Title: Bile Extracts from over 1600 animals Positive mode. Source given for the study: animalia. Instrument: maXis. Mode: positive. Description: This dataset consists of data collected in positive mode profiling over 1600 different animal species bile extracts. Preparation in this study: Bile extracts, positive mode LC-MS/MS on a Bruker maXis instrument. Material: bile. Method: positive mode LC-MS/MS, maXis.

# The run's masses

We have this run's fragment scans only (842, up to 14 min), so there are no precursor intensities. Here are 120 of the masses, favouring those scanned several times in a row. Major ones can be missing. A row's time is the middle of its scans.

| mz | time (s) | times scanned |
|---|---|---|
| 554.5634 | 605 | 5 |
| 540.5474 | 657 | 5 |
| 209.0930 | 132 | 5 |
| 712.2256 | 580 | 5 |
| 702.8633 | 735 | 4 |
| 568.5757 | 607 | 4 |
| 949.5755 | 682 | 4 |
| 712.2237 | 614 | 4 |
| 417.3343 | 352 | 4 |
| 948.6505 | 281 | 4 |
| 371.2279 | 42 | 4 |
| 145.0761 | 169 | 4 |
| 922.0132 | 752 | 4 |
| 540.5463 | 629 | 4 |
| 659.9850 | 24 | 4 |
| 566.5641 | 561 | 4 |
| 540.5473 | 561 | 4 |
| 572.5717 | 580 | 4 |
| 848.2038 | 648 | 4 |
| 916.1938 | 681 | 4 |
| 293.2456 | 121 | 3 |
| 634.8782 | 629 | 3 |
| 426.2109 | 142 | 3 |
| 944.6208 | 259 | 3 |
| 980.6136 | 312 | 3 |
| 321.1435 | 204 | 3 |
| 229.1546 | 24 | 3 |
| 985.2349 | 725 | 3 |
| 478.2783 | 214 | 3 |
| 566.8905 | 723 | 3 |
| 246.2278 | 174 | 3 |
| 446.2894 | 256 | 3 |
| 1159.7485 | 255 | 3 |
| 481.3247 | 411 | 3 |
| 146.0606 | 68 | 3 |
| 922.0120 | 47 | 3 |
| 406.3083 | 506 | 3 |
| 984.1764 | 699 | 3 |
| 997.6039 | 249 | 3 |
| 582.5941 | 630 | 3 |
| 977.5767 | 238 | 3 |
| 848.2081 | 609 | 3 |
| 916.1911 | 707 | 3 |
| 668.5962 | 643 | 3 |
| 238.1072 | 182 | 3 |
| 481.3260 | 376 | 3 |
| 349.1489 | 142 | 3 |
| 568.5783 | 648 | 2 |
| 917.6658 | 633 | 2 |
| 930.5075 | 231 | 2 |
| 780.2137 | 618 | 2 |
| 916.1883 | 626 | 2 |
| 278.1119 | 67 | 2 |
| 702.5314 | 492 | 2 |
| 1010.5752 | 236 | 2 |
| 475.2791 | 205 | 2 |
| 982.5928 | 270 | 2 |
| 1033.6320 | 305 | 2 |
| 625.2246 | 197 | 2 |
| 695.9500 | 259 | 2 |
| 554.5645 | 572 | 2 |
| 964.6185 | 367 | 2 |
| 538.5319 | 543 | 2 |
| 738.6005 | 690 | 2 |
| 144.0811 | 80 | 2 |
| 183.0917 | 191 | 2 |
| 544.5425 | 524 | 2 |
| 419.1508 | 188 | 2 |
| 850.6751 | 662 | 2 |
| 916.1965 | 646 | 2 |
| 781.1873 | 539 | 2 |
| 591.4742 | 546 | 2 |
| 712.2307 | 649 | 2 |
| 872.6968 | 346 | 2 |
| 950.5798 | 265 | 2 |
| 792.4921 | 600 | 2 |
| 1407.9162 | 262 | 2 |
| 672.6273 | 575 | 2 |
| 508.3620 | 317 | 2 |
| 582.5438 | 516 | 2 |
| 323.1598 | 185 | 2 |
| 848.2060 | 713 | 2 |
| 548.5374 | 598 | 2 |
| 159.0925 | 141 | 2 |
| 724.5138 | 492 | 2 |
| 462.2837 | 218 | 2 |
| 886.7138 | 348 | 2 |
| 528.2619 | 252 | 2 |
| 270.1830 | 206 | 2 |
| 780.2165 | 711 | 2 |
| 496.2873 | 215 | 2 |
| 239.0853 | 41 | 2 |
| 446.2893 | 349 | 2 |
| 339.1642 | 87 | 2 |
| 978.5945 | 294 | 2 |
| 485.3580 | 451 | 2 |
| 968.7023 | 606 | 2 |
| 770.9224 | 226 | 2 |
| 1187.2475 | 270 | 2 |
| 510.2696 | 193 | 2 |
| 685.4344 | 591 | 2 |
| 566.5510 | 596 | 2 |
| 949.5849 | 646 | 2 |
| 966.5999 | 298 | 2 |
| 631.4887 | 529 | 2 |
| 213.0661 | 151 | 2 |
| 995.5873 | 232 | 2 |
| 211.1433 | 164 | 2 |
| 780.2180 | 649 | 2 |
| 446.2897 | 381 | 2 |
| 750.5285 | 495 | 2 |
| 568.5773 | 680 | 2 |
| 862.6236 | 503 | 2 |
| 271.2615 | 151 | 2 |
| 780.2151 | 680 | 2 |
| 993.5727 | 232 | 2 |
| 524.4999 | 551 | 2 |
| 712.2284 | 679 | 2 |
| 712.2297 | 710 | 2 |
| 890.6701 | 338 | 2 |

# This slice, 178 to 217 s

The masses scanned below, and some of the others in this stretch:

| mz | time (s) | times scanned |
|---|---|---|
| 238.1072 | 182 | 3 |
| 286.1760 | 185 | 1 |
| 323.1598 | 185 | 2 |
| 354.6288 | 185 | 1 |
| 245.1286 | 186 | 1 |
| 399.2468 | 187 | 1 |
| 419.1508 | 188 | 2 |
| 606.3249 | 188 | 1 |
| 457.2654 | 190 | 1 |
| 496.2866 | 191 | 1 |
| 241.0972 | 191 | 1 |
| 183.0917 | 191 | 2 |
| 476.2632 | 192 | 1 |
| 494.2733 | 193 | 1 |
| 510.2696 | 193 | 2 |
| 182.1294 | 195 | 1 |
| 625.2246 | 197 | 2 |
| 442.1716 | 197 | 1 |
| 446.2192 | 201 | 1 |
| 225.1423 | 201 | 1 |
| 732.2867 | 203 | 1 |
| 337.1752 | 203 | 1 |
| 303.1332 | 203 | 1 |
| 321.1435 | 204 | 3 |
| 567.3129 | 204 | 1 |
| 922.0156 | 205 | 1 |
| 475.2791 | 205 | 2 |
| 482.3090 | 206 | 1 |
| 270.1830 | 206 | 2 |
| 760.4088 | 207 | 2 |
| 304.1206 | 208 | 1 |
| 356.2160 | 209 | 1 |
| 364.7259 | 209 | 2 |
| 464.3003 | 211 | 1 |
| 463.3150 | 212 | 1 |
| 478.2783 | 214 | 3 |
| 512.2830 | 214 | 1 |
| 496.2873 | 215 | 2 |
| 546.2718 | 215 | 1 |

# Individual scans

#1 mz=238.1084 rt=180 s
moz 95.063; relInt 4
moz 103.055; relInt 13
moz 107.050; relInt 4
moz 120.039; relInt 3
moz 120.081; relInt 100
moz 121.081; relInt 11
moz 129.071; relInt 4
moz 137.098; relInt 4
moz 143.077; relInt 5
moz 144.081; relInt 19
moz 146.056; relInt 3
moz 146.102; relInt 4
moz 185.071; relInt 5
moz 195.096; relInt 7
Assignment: Ion C12H16NO4+, likely [M+H]+ of C12H15NO4; structure open. Likely class: Carboxylic acids and derivatives.
Peak assignments: 144.081 C10H10N+; 120.081 C8H10N+; 103.055 C8H7+

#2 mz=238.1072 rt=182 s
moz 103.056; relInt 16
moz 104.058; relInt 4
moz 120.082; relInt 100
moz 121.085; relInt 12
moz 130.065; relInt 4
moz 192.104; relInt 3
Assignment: Ion C12H16NO4+, likely [M+H]+ of C12H15NO4; structure open. A better scan would help confirm this.
Ranked candidates for C12H15NO4 [M+H]+: N-lactoyl-phenylalanine, CC(O)C(=O)NC(Cc1ccccc1)C(=O)O, p=0.18; not listed, p=0.82
Peak assignments: 120.082 C8H10N+

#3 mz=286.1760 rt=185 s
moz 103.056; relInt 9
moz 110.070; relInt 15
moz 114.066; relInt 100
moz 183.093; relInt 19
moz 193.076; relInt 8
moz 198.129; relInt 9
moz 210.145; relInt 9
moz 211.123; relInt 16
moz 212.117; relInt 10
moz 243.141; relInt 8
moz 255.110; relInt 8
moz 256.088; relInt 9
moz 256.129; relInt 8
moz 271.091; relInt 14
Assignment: Tentative formulas, best first: C13H24N3O4+ 0.12.

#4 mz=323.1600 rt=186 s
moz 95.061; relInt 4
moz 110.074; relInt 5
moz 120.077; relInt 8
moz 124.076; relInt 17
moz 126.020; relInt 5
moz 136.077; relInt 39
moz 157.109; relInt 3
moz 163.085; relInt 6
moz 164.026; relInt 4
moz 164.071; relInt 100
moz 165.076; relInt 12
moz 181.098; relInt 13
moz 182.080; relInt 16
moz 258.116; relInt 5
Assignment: Ion formula C16H23N2O5+; adduct and structure open.
Peak assignments: 182.080 C9H12NO3+; 181.098 C9H13N2O2+; 164.071 C9H10NO2+; 136.077 C8H10NO+; 124.076 C7H10NO+

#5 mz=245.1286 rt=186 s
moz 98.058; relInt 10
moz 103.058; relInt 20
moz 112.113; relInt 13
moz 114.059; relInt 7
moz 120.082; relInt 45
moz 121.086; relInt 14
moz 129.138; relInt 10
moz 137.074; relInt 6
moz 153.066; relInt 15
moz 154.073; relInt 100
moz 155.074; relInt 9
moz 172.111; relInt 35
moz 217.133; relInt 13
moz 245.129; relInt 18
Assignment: Tentatively cyclo(L-Phe-D-Pro), O=C1NC(Cc2ccccc2)C(=O)N2CCCC12 or a related isomer (C14H16N2O2, [M+H]+).
Peak assignments: 245.129 C14H17N2O2+ (precursor); 217.133 C13H17N2O+; 172.111 C12H14N+; 153.066 C7H9N2O2+; 98.058 C5H8NO+

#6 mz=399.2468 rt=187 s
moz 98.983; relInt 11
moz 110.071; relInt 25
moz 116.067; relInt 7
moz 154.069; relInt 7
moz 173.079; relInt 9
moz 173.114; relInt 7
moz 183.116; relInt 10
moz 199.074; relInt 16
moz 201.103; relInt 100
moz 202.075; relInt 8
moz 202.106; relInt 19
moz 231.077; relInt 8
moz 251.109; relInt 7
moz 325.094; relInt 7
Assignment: [M+H]+ of C18H39O7P; probably Tri(butoxyethyl)phosphate, CCCCOCCOP(=O)(OCCOCCCC)OCCOCCCC or a near isomer. A better scan would help confirm this.
Ranked candidates for C18H39O7P [M+H]+: Tri(butoxyethyl)phosphate, CCCCOCCOP(=O)(OCCOCCCC)OCCOCCCC, p=0.40; tris[1-(2-methylpropoxy)ethyl] phosphate, CC(C)COC(C)OP(=O)(OC(C)OCC(C)C)OC(C)OCC(C)C, p=0.06; not listed, p=0.54
Peak assignments: 183.116 C14H15+; 98.983 H4O4P+

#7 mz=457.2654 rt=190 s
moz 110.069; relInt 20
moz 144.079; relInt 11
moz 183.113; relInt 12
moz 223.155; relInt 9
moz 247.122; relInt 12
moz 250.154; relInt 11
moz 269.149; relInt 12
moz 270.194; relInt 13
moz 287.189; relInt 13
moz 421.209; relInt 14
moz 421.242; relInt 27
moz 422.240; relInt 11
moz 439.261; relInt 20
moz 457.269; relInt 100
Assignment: Tentative composition C21H37N4O7+. A better scan would help confirm this.
Peak assignments: 457.269 C21H37N4O7+ (precursor); 421.242 C21H33N4O5+; 269.149 C13H21N2O4+; 250.154 C13H20N3O2+; 247.122 C17H15N2+; 183.113 C9H15N2O2+; 144.079 C10H10N+

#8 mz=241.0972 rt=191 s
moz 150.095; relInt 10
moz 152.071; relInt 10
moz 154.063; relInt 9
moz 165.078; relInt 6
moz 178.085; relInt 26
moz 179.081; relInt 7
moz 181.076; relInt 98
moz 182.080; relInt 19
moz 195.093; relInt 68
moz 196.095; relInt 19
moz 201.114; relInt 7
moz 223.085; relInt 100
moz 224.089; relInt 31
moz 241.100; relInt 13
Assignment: Ion C14H13N2O2+, likely [M+H]+ of C14H12N2O2; structure open.
Ranked candidates for C14H12N2O2 [M+H]+: O=C(O)CCc1nccc2c1[nH]c1ccccc12, p=0.34; not listed, p=0.66
Peak assignments: 223.085 C14H11N2O+; 195.093 C13H11N2+; 181.076 C12H9N2+; 154.063 C11H8N+; 152.071 C8H10NO2+

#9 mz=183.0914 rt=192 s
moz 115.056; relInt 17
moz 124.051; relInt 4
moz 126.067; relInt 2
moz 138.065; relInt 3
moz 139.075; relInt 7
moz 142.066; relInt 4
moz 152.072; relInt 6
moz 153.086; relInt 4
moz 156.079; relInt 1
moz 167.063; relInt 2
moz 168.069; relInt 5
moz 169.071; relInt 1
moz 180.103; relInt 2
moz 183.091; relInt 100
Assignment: Ion formula C12H11N2+; adduct and structure open.

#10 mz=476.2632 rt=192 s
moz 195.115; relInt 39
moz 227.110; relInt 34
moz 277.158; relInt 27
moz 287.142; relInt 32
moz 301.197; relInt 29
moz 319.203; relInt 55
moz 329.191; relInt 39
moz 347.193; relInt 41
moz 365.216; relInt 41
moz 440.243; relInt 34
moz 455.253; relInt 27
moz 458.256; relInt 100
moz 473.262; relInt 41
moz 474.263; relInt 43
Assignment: Tentative composition C26H38NO7+.
Peak assignments: 458.256 C26H36NO6+; 440.243 C26H34NO5+; 329.191 C24H25O+; 319.203 C23H27O+; 301.197 C23H25+

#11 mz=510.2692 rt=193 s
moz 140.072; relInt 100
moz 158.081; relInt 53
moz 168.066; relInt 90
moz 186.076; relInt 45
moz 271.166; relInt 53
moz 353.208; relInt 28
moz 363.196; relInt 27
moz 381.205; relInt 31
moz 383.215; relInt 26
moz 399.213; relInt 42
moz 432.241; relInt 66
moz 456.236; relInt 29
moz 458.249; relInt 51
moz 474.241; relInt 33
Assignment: Neutral losses: 3 H2O to 456.236. Tentative formulas, best first: C26H40NO9+ 0.78; C24H41NNaO9+ 0.12. The first would be C26H39NO9 as [M+H]+. Assuming C26H40NO9+: assigned product ions: 456.236 C26H34NO6+, 432.241 C24H34NO6+, 399.213 C24H31O5+, 381.205 C24H29O4+, 363.196 C24H27O3+, 353.208 C23H29O3+, 271.166 C18H23O2+, 186.076 C8H12NO4+, 168.066 C8H10NO3+, 158.081 C7H12NO3+, 140.072 C7H10NO2+.

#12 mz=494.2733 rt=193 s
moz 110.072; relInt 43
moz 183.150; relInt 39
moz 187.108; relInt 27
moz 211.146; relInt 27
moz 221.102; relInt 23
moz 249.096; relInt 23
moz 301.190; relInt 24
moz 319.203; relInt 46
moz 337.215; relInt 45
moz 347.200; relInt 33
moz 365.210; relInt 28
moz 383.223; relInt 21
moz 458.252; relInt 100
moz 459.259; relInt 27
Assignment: Tentative composition C26H40NO8+.
Peak assignments: 458.252 C26H36NO6+; 383.223 C24H31O4+; 365.210 C24H29O3+; 347.200 C24H27O2+; 337.215 C23H29O2+; 319.203 C23H27O+; 249.096 C10H17O7+; 221.102 C9H17O6+; 211.146 C16H19+

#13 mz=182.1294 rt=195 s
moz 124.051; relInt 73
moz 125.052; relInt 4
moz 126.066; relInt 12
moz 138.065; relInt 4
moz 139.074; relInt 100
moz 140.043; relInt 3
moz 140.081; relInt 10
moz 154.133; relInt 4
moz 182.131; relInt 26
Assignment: Ion C9H16N3O+, likely [M+H]+ of C9H15N3O; structure open. A better scan would help confirm this.
Peak assignments: 140.081 C6H10N3O+; 126.066 C5H8N3O+; 124.051 C5H6N3O+

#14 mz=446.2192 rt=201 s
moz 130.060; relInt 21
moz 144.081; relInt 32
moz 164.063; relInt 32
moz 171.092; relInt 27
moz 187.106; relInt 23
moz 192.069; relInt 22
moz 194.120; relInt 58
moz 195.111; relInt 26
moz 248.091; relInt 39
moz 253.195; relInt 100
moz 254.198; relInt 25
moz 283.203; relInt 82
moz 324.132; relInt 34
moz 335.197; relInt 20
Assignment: Small ions: 144.081 C10H10N+.

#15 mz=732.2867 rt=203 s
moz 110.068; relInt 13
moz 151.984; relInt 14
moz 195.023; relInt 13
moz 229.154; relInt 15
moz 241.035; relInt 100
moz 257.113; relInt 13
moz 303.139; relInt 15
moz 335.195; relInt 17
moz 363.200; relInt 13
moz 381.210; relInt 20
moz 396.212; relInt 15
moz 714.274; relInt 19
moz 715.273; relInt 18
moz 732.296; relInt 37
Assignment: Neutral losses: H2O to 714.274. Tentative formulas, best first: C40H43N3NaO9+ 0.16.

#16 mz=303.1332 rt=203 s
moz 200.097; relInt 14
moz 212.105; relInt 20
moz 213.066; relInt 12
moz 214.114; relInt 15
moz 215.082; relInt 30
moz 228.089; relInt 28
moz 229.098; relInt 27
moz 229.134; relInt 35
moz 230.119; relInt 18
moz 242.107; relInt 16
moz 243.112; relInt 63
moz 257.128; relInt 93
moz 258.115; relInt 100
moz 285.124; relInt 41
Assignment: Ion formula C16H19N2O4+; adduct and structure open.
Peak assignments: 285.124 C16H17N2O3+; 258.115 C15H16NO3+; 257.128 C15H17N2O2+; 243.112 C14H15N2O2+; 230.119 C14H16NO2+; 229.134 C14H17N2O+; 229.098 C13H13N2O2+; 215.082 C12H11N2O2+; 213.066 C12H9N2O2+; 212.105 C14H14NO+

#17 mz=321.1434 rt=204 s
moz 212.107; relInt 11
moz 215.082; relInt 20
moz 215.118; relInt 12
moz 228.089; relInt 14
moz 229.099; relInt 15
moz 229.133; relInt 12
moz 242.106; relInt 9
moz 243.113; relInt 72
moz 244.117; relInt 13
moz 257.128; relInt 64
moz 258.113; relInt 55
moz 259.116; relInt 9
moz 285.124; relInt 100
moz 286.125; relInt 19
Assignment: Tentative composition C16H21N2O5+. This ion alone may not settle the call.
Peak assignments: 285.124 C16H17N2O3+; 258.113 C15H16NO3+; 257.128 C15H17N2O2+; 243.113 C14H15N2O2+; 229.133 C14H17N2O+; 229.099 C13H13N2O2+; 215.118 C13H15N2O+; 215.082 C12H11N2O2+; 212.107 C14H14NO+

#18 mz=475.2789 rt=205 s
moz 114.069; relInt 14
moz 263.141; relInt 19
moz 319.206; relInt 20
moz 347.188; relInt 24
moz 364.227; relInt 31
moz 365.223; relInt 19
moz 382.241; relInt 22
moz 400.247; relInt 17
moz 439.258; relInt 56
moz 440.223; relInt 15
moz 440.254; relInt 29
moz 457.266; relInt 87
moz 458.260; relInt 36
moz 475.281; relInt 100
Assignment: Neutral losses: H2O to 457.266, 2 H2O to 439.258, C2H5NO2 to 400.247.

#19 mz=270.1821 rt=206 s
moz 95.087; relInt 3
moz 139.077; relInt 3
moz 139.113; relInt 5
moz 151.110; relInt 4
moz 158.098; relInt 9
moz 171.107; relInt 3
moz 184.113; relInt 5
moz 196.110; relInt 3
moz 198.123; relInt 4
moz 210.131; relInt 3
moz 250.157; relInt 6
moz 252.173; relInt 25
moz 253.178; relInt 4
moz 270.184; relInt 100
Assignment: Tentative composition C18H24NO+. A better scan would help confirm this.

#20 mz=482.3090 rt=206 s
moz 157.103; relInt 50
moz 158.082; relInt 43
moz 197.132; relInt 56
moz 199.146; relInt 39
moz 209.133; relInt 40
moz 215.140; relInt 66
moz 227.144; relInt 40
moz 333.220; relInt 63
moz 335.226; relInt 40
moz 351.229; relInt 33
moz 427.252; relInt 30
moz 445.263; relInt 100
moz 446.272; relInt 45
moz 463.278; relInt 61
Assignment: Tentative composition C26H44NO7+. This ion alone may not settle the call.
Peak assignments: 351.229 C24H31O2+; 333.220 C24H29O+; 227.144 C16H19O+; 209.133 C16H17+; 199.146 C15H19+; 197.132 C15H17+; 158.082 C7H12NO3+

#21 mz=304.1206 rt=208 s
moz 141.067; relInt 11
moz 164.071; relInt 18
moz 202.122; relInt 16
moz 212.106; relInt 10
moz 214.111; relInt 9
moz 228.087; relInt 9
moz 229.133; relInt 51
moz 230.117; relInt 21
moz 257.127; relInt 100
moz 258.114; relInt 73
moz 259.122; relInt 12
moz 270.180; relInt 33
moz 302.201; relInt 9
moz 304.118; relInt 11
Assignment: Tentative composition C16H18NO5+. This ion alone may not settle the call. Some main peaks are unassigned, so the spectrum may be mixed.

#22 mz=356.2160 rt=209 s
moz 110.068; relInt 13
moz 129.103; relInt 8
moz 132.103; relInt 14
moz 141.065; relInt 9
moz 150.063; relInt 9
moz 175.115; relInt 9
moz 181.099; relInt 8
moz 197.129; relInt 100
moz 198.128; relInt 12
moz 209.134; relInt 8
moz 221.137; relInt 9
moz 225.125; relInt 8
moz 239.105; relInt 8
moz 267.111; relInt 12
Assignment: Ion C17H30N3O5+, likely [M+H]+ of C17H29N3O5; structure open. A better scan would help confirm this.
Ranked candidates for C17H29N3O5 [M+H]+: CCC(C)C(NC(=O)C(NC(=O)C1CCC(=O)N1)C(C)CC)C(=O)O (in silico), p=0.04; CCC(C)C(NC(=O)C(CC(C)C)NC(=O)C1CCC(=O)N1)C(=O)O (in silico), p=0.04; CC(C)CC(NC(=O)C(CC(C)C)NC(=O)C1CCC(=O)N1)C(=O)O (in silico), p=0.03; not listed, p=0.89
Peak assignments: 209.134 C16H17+; 198.128 C14H16N+; 197.129 C10H17N2O2+; 141.065 C6H9N2O2+; 132.103 C6H14NO2+; 129.103 C6H13N2O+

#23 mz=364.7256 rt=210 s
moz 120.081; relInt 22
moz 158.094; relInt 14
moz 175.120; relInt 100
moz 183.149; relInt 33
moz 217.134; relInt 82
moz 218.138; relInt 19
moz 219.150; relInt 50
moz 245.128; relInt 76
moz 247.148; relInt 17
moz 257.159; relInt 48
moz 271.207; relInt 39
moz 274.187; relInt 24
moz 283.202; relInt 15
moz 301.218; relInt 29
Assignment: Small ions: 120.081 C8H10N+.

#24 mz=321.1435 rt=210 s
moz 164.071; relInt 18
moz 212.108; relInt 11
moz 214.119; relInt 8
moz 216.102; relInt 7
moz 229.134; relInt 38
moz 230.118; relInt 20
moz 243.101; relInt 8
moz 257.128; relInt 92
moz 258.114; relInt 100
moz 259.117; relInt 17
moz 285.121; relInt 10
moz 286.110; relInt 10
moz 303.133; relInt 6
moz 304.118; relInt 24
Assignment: Ion C16H21N2O5+, likely [M+H]+ of C16H20N2O5; structure open.
Peak assignments: 304.118 C16H18NO5+; 303.133 C16H19N2O4+; 285.121 C16H17N2O3+; 258.114 C15H16NO3+; 257.128 C15H17N2O2+; 243.101 C15H15O3+; 230.118 C14H16NO2+; 229.134 C14H17N2O+; 216.102 C13H14NO2+; 212.108 C14H14NO+; 164.071 C9H10NO2+

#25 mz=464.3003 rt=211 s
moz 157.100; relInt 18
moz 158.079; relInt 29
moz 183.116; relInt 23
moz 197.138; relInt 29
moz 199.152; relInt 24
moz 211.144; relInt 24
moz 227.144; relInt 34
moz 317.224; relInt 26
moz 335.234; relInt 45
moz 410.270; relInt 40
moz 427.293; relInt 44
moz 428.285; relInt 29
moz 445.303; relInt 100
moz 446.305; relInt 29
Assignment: Ion C26H42NO6+, likely [M+H]+ of C26H41NO6; structure open.

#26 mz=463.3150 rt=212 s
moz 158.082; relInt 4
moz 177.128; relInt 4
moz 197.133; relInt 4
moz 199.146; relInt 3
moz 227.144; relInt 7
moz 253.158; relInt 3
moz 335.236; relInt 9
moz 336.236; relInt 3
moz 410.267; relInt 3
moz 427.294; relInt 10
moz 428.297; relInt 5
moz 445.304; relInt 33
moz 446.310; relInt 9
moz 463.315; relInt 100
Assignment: Tentative composition C26H43N2O5+.
Peak assignments: 463.315 C26H43N2O5+ (precursor); 445.304 C26H41N2O4+; 427.294 C26H39N2O3+; 410.267 C26H36NO3+; 335.236 C24H31O+; 253.158 C18H21O+; 227.144 C16H19O+; 199.146 C15H19+; 197.133 C15H17+; 177.128 C12H17O+; 158.082 C7H12NO3+

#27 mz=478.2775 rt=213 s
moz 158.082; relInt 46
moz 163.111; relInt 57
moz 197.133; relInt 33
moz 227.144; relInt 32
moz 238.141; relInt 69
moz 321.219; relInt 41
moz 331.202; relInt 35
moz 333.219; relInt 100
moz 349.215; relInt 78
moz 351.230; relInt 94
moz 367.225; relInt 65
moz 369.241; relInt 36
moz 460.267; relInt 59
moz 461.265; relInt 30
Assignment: Tentative composition C26H40NO7+.
Peak assignments: 460.267 C26H38NO6+; 369.241 C24H33O3+; 367.225 C24H31O3+; 351.230 C24H31O2+; 349.215 C24H29O2+; 333.219 C24H29O+; 331.202 C24H27O+; 321.219 C23H29O+; 227.144 C16H19O+; 197.133 C15H17+; 163.111 C11H15O+; 158.082 C7H12NO3+

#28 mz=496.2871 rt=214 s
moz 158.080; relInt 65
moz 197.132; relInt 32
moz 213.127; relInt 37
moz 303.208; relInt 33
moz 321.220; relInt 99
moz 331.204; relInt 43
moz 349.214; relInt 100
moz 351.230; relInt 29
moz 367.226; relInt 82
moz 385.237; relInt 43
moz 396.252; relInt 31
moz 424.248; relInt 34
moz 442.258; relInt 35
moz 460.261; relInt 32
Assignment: Tentative composition C26H42NO8+. This ion alone may not settle the call.
Peak assignments: 442.258 C26H36NO5+; 424.248 C26H34NO4+; 396.252 C25H34NO3+; 385.237 C24H33O4+; 367.226 C24H31O3+; 351.230 C24H31O2+; 349.214 C24H29O2+; 331.204 C24H27O+; 321.220 C23H29O+; 303.208 C23H27+; 213.127 C15H17O+; 197.132 C15H17+; 158.080 C7H12NO3+

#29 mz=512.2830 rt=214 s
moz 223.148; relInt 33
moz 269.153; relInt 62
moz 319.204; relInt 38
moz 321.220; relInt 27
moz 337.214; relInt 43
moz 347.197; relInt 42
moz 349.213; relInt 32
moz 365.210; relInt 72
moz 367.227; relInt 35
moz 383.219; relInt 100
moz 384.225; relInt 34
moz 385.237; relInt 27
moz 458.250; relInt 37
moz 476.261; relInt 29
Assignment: Neutral losses: 2 H2O to 476.261, 3 H2O to 458.250. Tentative formulas, best first: C26H42NO9+ 0.44; C24H43NNaO9+ 0.10.

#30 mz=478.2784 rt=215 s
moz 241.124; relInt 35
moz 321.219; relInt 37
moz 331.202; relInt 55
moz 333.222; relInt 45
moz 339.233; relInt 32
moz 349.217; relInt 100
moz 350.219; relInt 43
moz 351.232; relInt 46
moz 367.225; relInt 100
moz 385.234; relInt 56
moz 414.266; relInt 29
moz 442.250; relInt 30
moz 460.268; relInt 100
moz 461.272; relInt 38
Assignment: Ion formula C26H40NO7+; adduct and structure open.
Peak assignments: 460.268 C26H38NO6+; 414.266 C25H36NO4+; 385.234 C24H33O4+; 367.225 C24H31O3+; 351.232 C24H31O2+; 349.217 C24H29O2+; 339.233 C23H31O2+; 333.222 C24H29O+; 331.202 C24H27O+; 321.219 C23H29O+; 241.124 C16H17O2+

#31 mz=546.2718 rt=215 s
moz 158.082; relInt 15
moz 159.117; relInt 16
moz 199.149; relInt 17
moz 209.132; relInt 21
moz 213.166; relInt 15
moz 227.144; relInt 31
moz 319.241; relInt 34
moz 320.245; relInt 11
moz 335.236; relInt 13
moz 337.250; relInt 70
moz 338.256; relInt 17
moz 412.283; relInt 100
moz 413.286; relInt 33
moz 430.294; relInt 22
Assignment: Tentatively CC(CCC(=O)NCC(=O)O)C1CCC2C3C(O)CC4CC(OS(=O)(=O)O)CCC4(C)C3CC(O)C12C or a related isomer (C26H43NO9S, [M+H]+).
Ranked candidates for C26H43NO9S [M+H]+: CC(CCC(=O)NCC(=O)O)C1CCC2C3C(O)CC4CC(OS(=O)(=O)O)CCC4(C)C3CC(O)C12C, p=0.19; CC(CCC(=O)NCC(=O)O)C1CCC2C3C(OS(=O)(=O)O)CC4CC(O)CCC4(C)C3CC(O)C12C, p=0.06; not listed, p=0.75
Peak assignments: 430.294 C23H44NO4S+; 337.250 C24H33O+; 335.236 C24H31O+; 319.241 C24H31+; 213.166 C13H25S+; 209.132 C16H17+; 199.149 C15H19+; 159.117 C12H15+; 158.082 C7H12NO3+

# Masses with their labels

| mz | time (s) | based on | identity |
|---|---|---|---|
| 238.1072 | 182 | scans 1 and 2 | probably C12H15NO4 [M+H]+ |
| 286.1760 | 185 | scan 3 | no label |
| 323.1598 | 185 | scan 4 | C16H23N2O5+ |
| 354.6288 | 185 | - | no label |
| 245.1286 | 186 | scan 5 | tentatively cyclo(L-Phe-D-Pro) or an isomer, C14H16N2O2 [M+H]+ |
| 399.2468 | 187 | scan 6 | likely Tri(butoxyethyl)phosphate or an isomer, C18H39O7P [M+H]+, usually a lab contaminant |
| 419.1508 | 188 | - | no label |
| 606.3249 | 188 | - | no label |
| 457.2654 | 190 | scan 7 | tentatively C21H37N4O7+ |
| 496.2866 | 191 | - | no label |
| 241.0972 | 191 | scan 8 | probably C14H12N2O2 [M+H]+ |
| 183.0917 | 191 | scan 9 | probably C12H11N2+ |
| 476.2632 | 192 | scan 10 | tentatively C26H38NO7+ |
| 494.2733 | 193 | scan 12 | tentatively C26H40NO8+ |
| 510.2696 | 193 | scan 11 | no label |
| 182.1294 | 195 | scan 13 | probably C9H15N3O [M+H]+ |
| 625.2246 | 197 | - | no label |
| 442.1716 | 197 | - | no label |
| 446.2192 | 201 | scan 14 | no label |
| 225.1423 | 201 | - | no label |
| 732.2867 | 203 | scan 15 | no label |
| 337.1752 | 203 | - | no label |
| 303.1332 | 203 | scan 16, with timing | probably [M+H-H2O]+ of the molecule that gives 321.1435 (C16H20N2O5) |
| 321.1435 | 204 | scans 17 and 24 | probably C16H20N2O5 [M+H]+ |
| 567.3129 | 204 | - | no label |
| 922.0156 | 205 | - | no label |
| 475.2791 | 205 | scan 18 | no label |
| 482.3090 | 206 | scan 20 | tentatively C26H44NO7+ |
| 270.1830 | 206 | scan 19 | tentatively C18H24NO+ |
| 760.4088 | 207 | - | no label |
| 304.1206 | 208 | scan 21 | tentatively C16H18NO5+ (the spectrum may be mixed) |
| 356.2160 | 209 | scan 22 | probably C17H29N3O5 [M+H]+ |
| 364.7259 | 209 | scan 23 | no label |
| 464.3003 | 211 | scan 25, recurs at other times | probably C26H41NO6 [M+H]+ (perhaps background, or a peak's tail) |
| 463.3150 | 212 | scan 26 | tentatively C26H43N2O5+ |
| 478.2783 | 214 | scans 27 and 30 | tentatively C26H40NO7+ |
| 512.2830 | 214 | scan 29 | no label |
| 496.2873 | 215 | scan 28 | tentatively C26H42NO8+ |
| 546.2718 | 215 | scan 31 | tentatively CC(CCC(=O)NCC(=O)O)C1CCC2C3C(O)CC4CC(OS(=O)(=O)O)CCC4(C)C3CC(O)C12C or an isomer, C26H43NO9S [M+H]+ |

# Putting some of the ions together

- At 204 s, 2 masses probably come from one molecule, C16H20N2O5: 321.1435 [M+H]+ and 303.1332 [M+H-H2O]+.